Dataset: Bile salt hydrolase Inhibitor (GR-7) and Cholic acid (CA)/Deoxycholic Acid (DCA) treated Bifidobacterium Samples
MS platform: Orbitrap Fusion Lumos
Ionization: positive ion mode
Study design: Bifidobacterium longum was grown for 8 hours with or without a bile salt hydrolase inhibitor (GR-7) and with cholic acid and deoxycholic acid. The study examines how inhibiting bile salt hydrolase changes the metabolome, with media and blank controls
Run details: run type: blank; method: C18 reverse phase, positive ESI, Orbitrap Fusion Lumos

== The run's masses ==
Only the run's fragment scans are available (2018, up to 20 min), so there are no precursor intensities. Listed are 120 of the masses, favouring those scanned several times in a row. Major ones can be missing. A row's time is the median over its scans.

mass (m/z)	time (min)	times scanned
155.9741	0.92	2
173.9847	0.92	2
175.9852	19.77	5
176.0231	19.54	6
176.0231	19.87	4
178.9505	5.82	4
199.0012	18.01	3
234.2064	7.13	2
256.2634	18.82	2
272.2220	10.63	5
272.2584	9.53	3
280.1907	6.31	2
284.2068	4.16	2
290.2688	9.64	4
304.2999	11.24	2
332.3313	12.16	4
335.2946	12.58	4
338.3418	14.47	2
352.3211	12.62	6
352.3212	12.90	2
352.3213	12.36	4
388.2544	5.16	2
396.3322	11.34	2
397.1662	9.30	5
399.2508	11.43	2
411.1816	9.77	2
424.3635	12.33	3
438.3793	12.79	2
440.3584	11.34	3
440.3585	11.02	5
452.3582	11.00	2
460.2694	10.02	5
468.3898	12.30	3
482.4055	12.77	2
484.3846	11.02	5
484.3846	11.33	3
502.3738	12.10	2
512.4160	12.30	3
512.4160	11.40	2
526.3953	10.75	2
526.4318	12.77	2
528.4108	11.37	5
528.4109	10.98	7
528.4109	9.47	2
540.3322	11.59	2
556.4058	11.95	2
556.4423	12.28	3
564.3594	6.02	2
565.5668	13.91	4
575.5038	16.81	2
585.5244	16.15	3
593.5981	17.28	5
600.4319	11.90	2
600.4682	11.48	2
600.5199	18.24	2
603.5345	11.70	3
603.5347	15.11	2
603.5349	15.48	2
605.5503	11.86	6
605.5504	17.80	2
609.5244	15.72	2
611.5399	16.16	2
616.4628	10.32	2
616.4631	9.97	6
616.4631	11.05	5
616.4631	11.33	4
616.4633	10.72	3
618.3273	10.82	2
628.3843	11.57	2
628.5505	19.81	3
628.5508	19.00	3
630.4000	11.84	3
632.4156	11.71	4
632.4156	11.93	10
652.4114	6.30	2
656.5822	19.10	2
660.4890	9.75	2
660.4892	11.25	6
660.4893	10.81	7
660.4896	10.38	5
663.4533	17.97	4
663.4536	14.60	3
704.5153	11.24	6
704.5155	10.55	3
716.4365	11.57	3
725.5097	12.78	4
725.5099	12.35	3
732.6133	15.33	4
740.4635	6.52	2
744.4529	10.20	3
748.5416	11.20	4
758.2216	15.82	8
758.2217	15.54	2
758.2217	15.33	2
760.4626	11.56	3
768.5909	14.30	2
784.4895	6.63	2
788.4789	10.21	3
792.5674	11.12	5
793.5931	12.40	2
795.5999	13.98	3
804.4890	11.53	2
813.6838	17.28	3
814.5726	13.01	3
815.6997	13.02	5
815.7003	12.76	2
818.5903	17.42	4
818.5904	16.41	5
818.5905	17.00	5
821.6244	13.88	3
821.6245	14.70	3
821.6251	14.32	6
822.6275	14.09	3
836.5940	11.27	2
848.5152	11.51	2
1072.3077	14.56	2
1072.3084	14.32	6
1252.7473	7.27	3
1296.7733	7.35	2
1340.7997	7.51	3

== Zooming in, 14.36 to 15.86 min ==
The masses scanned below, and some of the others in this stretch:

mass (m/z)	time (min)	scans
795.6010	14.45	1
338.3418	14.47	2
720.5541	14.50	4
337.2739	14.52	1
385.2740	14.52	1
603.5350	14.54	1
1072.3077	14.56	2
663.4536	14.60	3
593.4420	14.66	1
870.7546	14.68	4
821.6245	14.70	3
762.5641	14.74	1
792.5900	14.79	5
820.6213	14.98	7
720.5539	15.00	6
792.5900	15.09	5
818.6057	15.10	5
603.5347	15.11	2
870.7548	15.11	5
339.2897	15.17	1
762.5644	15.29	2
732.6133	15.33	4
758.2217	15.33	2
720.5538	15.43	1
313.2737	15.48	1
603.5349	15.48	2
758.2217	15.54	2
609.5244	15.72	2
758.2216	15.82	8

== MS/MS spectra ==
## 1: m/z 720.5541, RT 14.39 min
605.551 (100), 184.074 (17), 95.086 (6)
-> Ion formula C39H79NO8P+; adduct and structure open. (p = 1.00).
Peaks:
  m/z 184.074 C5H15NO4P+
  m/z 95.086 C7H11+

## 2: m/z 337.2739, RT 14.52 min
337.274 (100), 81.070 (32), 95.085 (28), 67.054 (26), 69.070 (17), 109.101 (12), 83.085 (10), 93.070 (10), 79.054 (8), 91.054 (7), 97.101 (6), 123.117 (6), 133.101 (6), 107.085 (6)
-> Ion formula C21H37O3+; adduct and structure open. (p = 1.00).
Peaks:
  m/z 337.274 C21H37O3+ precursor
  m/z 133.101 C10H13+
  m/z 123.117 C9H15+
  m/z 109.101 C8H13+
  m/z 107.085 C8H11+
  m/z 97.101 C7H13+
  m/z 95.085 C7H11+
  m/z 93.070 C7H9+
  m/z 91.054 C7H7+
  m/z 83.085 C6H11+
  m/z 81.070 C6H9+
  m/z 79.054 C6H7+
  m/z 69.070 C5H9+
  m/z 67.054 C5H7+

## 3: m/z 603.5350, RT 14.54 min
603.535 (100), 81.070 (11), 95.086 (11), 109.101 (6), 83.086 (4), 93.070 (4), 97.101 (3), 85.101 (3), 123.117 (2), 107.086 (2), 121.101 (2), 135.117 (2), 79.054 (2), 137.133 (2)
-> Ion C39H71O4+, likely [M+H-H2O]+ of C39H72O5; structure open. (p = 0.87).
Peaks:
  m/z 603.535 C39H71O4+ precursor
  m/z 137.133 C10H17+
  m/z 135.117 C10H15+
  m/z 123.117 C9H15+
  m/z 121.101 C9H13+
  m/z 109.101 C8H13+
  m/z 107.086 C8H11+
  m/z 97.101 C7H13+
  m/z 95.086 C7H11+
  m/z 93.070 C7H9+
  m/z 85.101 C6H13+
  m/z 83.086 C6H11+
  m/z 81.070 C6H9+
  m/z 79.054 C6H7+

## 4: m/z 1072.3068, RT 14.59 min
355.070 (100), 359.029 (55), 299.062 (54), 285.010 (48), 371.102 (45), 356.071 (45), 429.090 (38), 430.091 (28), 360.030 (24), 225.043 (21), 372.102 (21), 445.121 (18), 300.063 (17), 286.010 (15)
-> Reads as siloxane background ion. (p = 0.95)

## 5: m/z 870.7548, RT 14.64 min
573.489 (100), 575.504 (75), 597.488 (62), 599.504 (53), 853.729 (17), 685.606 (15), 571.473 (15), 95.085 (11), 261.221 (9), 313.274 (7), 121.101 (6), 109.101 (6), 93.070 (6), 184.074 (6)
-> Level 3: TG 52:5 | C55H96O6 | [M+NH4]+.
Peaks:
  m/z 853.729 C55H97O6+ (NH3 lost)
  m/z 599.504 C39H67O4+
  m/z 597.488 C39H65O4+
  m/z 575.504 C37H67O4+
  m/z 573.489 C37H65O4+
  m/z 571.473 C37H63O4+
  m/z 313.274 C19H37O3+
  m/z 261.221 C18H29O+
  m/z 121.101 C9H13+
  m/z 109.101 C8H13+
  m/z 95.085 C7H11+
  m/z 93.070 C7H9+

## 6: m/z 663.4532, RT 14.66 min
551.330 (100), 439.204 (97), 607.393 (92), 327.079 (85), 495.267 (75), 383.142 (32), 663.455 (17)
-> Ion formula C42H64O4P+; adduct and structure open. (p = 1.00).
Peaks:
  m/z 663.455 C42H64O4P+ precursor
  m/z 495.267 C30H40O4P+
  m/z 439.204 C26H32O4P+
  m/z 327.079 C18H16O4P+

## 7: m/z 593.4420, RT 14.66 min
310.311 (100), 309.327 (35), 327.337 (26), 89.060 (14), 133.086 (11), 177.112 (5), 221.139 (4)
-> Fragments with one fitting formula: 133.086 C6H13O3+, 89.060 C4H9O2+. Formula: undetermined. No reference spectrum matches.

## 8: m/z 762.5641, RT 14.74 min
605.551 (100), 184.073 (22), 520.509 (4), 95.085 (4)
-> Probably PS O-35:1, C41H80NO9P, as [M+H]+. (p = 0.77).
Peaks:
  m/z 605.551 C39H73O4+
  m/z 184.073 C5H15NO4P+

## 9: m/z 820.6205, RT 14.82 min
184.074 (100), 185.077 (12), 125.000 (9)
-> ether phosphatidylcholine; PC O-40:6; C48H86NO7P; [M+H]+.
Peaks:
  m/z 184.074 C5H15NO4P+
  m/z 125.000 C2H6O4P+

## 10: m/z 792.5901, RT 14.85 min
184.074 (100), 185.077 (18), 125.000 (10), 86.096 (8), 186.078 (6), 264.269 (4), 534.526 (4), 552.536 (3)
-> ether phosphatidylcholine; PC O-38:6; C46H82NO7P; [M+H]+.
Peaks:
  m/z 264.269 C18H34N+
  m/z 184.074 C5H15NO4P+
  m/z 125.000 C2H6O4P+
  m/z 86.096 C5H12N+

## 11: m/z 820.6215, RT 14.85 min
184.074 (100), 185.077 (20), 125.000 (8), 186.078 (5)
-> Level 3: PC O-40:6 | C48H86NO7P | [M+H]+.
Peaks:
  m/z 184.074 C5H15NO4P+
  m/z 125.000 C2H6O4P+

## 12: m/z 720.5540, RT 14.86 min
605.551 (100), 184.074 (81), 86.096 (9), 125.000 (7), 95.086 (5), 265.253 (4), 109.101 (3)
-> [M+H]+ of PC 31:0, C39H78NO8P (rule-based lipid annotation).
Peaks:
  m/z 184.074 C5H15NO4P+
  m/z 125.000 C2H6O4P+
  m/z 95.086 C7H11+
  m/z 86.096 C5H12N+

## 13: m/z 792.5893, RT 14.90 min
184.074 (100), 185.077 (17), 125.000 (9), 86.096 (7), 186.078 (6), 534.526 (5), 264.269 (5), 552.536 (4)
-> [M+H]+ of PC O-38:6, C46H82NO7P (rule-based lipid annotation).
Peaks:
  m/z 264.269 C18H34N+
  m/z 184.074 C5H15NO4P+
  m/z 125.000 C2H6O4P+
  m/z 86.096 C5H12N+

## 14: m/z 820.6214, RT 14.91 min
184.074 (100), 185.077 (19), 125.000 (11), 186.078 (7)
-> [M+H]+ of PC O-40:6, C48H86NO7P (rule-based lipid annotation).
Peaks:
  m/z 184.074 C5H15NO4P+
  m/z 125.000 C2H6O4P+

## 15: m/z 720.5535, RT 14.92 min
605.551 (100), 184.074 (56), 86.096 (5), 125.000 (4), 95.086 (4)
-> phosphatidylcholine; PC 31:0; C39H78NO8P; [M+H]+.
Peaks:
  m/z 184.074 C5H15NO4P+
  m/z 125.000 C2H6O4P+
  m/z 95.086 C7H11+
  m/z 86.096 C5H12N+

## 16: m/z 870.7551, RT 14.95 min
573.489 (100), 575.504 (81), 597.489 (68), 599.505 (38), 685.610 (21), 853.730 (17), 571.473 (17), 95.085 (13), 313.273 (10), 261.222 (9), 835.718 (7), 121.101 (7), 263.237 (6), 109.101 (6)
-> triacylglycerol; TG 52:5; C55H96O6; [M+NH4]+.
Peaks:
  m/z 853.730 C55H97O6+ (NH3 lost)
  m/z 835.718 C55H95O5+ (H2O + NH3 lost)
  m/z 599.505 C39H67O4+
  m/z 597.489 C39H65O4+
  m/z 575.504 C37H67O4+
  m/z 573.489 C37H65O4+
  m/z 571.473 C37H63O4+
  m/z 313.273 C19H37O3+
  m/z 263.237 C18H31O+
  m/z 261.222 C18H29O+
  m/z 121.101 C9H13+
  m/z 109.101 C8H13+
  m/z 95.085 C7H11+

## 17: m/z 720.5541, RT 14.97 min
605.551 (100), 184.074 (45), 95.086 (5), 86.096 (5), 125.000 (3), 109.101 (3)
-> Ion formula C39H79NO8P+; adduct and structure open. (p = 1.00).
Peaks:
  m/z 184.074 C5H15NO4P+
  m/z 95.086 C7H11+

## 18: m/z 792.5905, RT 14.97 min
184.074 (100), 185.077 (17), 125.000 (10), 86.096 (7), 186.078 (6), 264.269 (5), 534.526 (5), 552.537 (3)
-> [M+H]+ of PC O-38:6, C46H82NO7P (rule-based lipid annotation).
Peaks:
  m/z 264.269 C18H34N+
  m/z 184.074 C5H15NO4P+
  m/z 125.000 C2H6O4P+
  m/z 86.096 C5H12N+

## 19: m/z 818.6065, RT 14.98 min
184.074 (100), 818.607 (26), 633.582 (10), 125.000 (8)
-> Level 3: PC O-40:7 | C48H84NO7P | [M+H]+.
Peaks:
  m/z 818.607 C48H85NO7P+ precursor
  m/z 633.582 C41H77O4+
  m/z 184.074 C5H15NO4P+
  m/z 125.000 C2H6O4P+

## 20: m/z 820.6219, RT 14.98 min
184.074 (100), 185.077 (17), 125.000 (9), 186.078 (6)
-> [M+H]+ of PC O-40:6, C48H86NO7P (rule-based lipid annotation).
Peaks:
  m/z 184.074 C5H15NO4P+
  m/z 125.000 C2H6O4P+

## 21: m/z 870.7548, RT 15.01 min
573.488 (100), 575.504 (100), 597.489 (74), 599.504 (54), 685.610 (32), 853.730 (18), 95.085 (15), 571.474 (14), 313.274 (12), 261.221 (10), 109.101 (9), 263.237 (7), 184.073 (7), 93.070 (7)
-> triacylglycerol; TG 52:5; C55H96O6; [M+NH4]+.
Peaks:
  m/z 599.504 C39H67O4+
  m/z 597.489 C39H65O4+
  m/z 575.504 C37H67O4+
  m/z 573.488 C37H65O4+
  m/z 313.274 C19H37O3+
  m/z 263.237 C18H31O+
  m/z 261.221 C18H29O+
  m/z 109.101 C8H13+
  m/z 95.085 C7H11+
  m/z 93.070 C7H9+

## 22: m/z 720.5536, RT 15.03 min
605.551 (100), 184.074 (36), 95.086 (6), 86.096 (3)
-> Ion formula C39H79NO8P+; adduct and structure open. (p = 1.00). Class: Glycerophospholipids.
Peaks:
  m/z 184.074 C5H15NO4P+
  m/z 95.086 C7H11+

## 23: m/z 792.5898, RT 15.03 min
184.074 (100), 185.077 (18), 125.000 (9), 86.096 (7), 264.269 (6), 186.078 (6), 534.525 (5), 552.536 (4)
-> ether phosphatidylcholine; PC O-38:6; C46H82NO7P; [M+H]+.
Peaks:
  m/z 534.525 C35H68NO2+
  m/z 264.269 C18H34N+
  m/z 184.074 C5H15NO4P+
  m/z 125.000 C2H6O4P+
  m/z 86.096 C5H12N+

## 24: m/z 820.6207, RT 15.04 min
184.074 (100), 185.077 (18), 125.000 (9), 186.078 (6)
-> [M+H]+ of PC O-40:6, C48H86NO7P (rule-based lipid annotation). Only the total of carbons and double bonds is known.
Peaks:
  m/z 184.074 C5H15NO4P+
  m/z 125.000 C2H6O4P+

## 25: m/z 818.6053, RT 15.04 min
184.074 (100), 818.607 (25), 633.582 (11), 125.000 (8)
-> ether phosphatidylcholine; PC O-40:7; C48H84NO7P; [M+H]+. Sum composition; the individual chains are not resolved.
Peaks:
  m/z 818.607 C48H85NO7P+ precursor
  m/z 633.582 C41H77O4+
  m/z 184.074 C5H15NO4P+
  m/z 125.000 C2H6O4P+

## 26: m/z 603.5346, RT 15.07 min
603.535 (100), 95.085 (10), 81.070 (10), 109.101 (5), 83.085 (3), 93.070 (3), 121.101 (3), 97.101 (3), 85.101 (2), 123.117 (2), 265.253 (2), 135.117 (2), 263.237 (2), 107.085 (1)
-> Ion C39H71O4+, likely [M+H-H2O]+ of C39H72O5; structure open. (p = 0.87).
Peaks:
  m/z 603.535 C39H71O4+ precursor
  m/z 265.253 C18H33O+
  m/z 263.237 C18H31O+
  m/z 135.117 C10H15+
  m/z 123.117 C9H15+
  m/z 121.101 C9H13+
  m/z 109.101 C8H13+
  m/z 107.085 C8H11+
  m/z 97.101 C7H13+
  m/z 95.085 C7H11+
  m/z 93.070 C7H9+
  m/z 85.101 C6H13+
  m/z 83.085 C6H11+
  m/z 81.070 C6H9+

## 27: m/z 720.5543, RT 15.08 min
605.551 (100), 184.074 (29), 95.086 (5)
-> Ion formula C39H79NO8P+; adduct and structure open. (p = 1.00).
Peaks:
  m/z 184.074 C5H15NO4P+
  m/z 95.086 C7H11+

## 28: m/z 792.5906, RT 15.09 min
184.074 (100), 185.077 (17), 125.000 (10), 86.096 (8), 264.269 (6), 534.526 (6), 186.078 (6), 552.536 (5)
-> ether phosphatidylcholine; PC O-38:6; C46H82NO7P; [M+H]+.
Peaks:
  m/z 552.536 C35H70NO3+
  m/z 264.269 C18H34N+
  m/z 184.074 C5H15NO4P+
  m/z 125.000 C2H6O4P+
  m/z 86.096 C5H12N+

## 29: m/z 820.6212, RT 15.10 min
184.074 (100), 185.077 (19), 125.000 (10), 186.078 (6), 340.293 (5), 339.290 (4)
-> Lipid: PC O-40:6 (C48H86NO7P, [M+H]+).
Peaks:
  m/z 184.074 C5H15NO4P+
  m/z 125.000 C2H6O4P+

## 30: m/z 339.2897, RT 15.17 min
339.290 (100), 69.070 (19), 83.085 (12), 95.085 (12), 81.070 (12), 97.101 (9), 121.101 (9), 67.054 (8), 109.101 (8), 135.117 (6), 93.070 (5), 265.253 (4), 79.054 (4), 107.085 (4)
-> Ion C21H39O3+, likely [M+H-H2O]+ of C21H40O4; structure open. (p = 0.95).
Peaks:
  m/z 339.290 C21H39O3+ precursor
  m/z 265.253 C18H33O+ (C3H6O2 lost)
  m/z 135.117 C10H15+
  m/z 121.101 C9H13+
  m/z 109.101 C8H13+
  m/z 107.085 C8H11+
  m/z 97.101 C7H13+
  m/z 95.085 C7H11+
  m/z 93.070 C7H9+
  m/z 83.085 C6H11+
  m/z 81.070 C6H9+
  m/z 79.054 C6H7+
  m/z 69.070 C5H9+
  m/z 67.054 C5H7+

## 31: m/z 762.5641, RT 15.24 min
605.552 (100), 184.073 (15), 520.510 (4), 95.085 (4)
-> Probably PS O-35:1, C41H80NO9P, as [M+H]+. (p = 0.77).
Peaks:
  m/z 605.552 C39H73O4+
  m/z 184.073 C5H15NO4P+

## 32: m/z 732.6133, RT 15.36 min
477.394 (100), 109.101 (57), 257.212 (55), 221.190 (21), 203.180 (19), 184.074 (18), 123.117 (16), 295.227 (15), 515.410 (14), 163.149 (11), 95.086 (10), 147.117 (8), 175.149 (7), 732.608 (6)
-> [M+NH4]+ of TG 42:4, C45H78O6 (rule-based lipid annotation).
Peaks:
  m/z 732.608 C45H82NO6+ precursor
  m/z 515.410 C33H55O4+
  m/z 477.394 C30H53O4+
  m/z 295.227 C18H31O3+
  m/z 257.212 C15H29O3+
  m/z 221.190 C15H25O+
  m/z 203.180 C15H23+
  m/z 175.149 C13H19+
  m/z 163.149 C12H19+
  m/z 147.117 C11H15+
  m/z 123.117 C9H15+
  m/z 109.101 C8H13+
  m/z 95.086 C7H11+

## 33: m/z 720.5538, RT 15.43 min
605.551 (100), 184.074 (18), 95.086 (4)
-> Ion formula C39H79NO8P+; adduct and structure open. (p = 1.00).
Peaks:
  m/z 184.074 C5H15NO4P+
  m/z 95.086 C7H11+

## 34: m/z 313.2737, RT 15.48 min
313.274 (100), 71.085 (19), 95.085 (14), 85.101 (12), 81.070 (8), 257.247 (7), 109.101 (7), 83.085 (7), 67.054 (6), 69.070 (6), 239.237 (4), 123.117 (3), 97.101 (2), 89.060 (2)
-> Ion formula C19H37O3+; adduct and structure open. (p = 1.00). Class: Glycerolipids.
Peaks:
  m/z 313.274 C19H37O3+ precursor
  m/z 257.247 C16H33O2+ (C3H4O lost)
  m/z 239.237 C16H31O+ (C3H6O2 lost)
  m/z 123.117 C9H15+
  m/z 109.101 C8H13+
  m/z 97.101 C7H13+
  m/z 95.085 C7H11+
  m/z 85.101 C6H13+
  m/z 83.085 C6H11+
  m/z 81.070 C6H9+
  m/z 71.085 C5H11+
  m/z 69.070 C5H9+
  m/z 67.054 C5H7+

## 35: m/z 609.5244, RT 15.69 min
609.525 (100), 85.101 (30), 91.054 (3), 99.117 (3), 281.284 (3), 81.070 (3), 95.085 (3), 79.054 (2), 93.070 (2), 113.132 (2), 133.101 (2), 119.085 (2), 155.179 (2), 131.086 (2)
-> Candidate ion formulas, none certain: C41H69O3+, score 0.89. The first would be C41H68O3 as [M+H]+. Under C41H69O3+: assigned product ions: 281.284 C19H37O+, 155.179 C11H23+, 133.101 C10H13+, 131.086 C10H11+, 119.085 C9H11+, 113.132 C8H17+, 99.117 C7H15+, 95.085 C7H11+, 93.070 C7H9+, 91.054 C7H7+, 85.101 C6H13+, 81.070 C6H9+, 79.054 C6H7+. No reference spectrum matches.

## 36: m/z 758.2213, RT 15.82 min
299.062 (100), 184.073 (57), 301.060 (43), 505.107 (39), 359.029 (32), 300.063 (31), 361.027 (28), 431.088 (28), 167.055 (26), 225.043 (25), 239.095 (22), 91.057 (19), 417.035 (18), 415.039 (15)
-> Reads as siloxane background ion. This scan alone may not settle the call. (p = 0.93)

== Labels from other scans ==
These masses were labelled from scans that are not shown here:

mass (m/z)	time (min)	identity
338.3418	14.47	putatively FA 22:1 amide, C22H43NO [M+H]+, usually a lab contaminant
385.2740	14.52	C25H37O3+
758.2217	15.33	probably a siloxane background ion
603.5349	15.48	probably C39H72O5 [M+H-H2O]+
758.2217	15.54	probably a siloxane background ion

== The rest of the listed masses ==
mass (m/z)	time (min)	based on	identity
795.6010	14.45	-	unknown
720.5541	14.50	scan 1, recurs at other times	C39H79NO8P+ (perhaps background, or a peak's tail)
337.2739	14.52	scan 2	C21H37O3+
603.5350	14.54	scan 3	probably C39H72O5 [M+H-H2O]+
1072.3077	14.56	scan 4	probably a siloxane background ion
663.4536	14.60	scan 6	C42H64O4P+
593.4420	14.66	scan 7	unknown
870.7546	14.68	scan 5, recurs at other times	TG 52:5, C55H96O6 [M+NH4]+ (perhaps background, or a peak's tail)
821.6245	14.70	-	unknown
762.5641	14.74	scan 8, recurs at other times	likely PS O-35:1, C41H80NO9P [M+H]+ (perhaps background, or a peak's tail)
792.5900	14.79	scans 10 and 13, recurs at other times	PC O-38:6, C46H82NO7P [M+H]+ (perhaps background, or a peak's tail)
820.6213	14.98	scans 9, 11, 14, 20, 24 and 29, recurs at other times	PC O-40:6, C48H86NO7P [M+H]+ (perhaps background, or a peak's tail)
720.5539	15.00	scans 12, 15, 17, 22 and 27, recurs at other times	PC 31:0, C39H78NO8P [M+H]+ (perhaps background, or a peak's tail)
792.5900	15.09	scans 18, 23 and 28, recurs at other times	PC O-38:6, C46H82NO7P [M+H]+ (perhaps background, or a peak's tail)
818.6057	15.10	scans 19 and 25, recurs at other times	PC O-40:7, C48H84NO7P [M+H]+ (perhaps background, or a peak's tail)
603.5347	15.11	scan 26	probably C39H72O5 [M+H-H2O]+
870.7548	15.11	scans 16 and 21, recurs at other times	TG 52:5, C55H96O6 [M+NH4]+ (perhaps background, or a peak's tail)
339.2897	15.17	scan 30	probably C21H40O4 [M+H-H2O]+
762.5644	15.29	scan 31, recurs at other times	likely PS O-35:1, C41H80NO9P [M+H]+ (perhaps background, or a peak's tail)
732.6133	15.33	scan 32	TG 42:4, C45H78O6 [M+NH4]+
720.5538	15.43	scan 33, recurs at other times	C39H79NO8P+ (perhaps background, or a peak's tail)
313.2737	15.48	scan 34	C19H37O3+
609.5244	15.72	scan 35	unknown
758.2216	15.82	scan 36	probably a siloxane background ion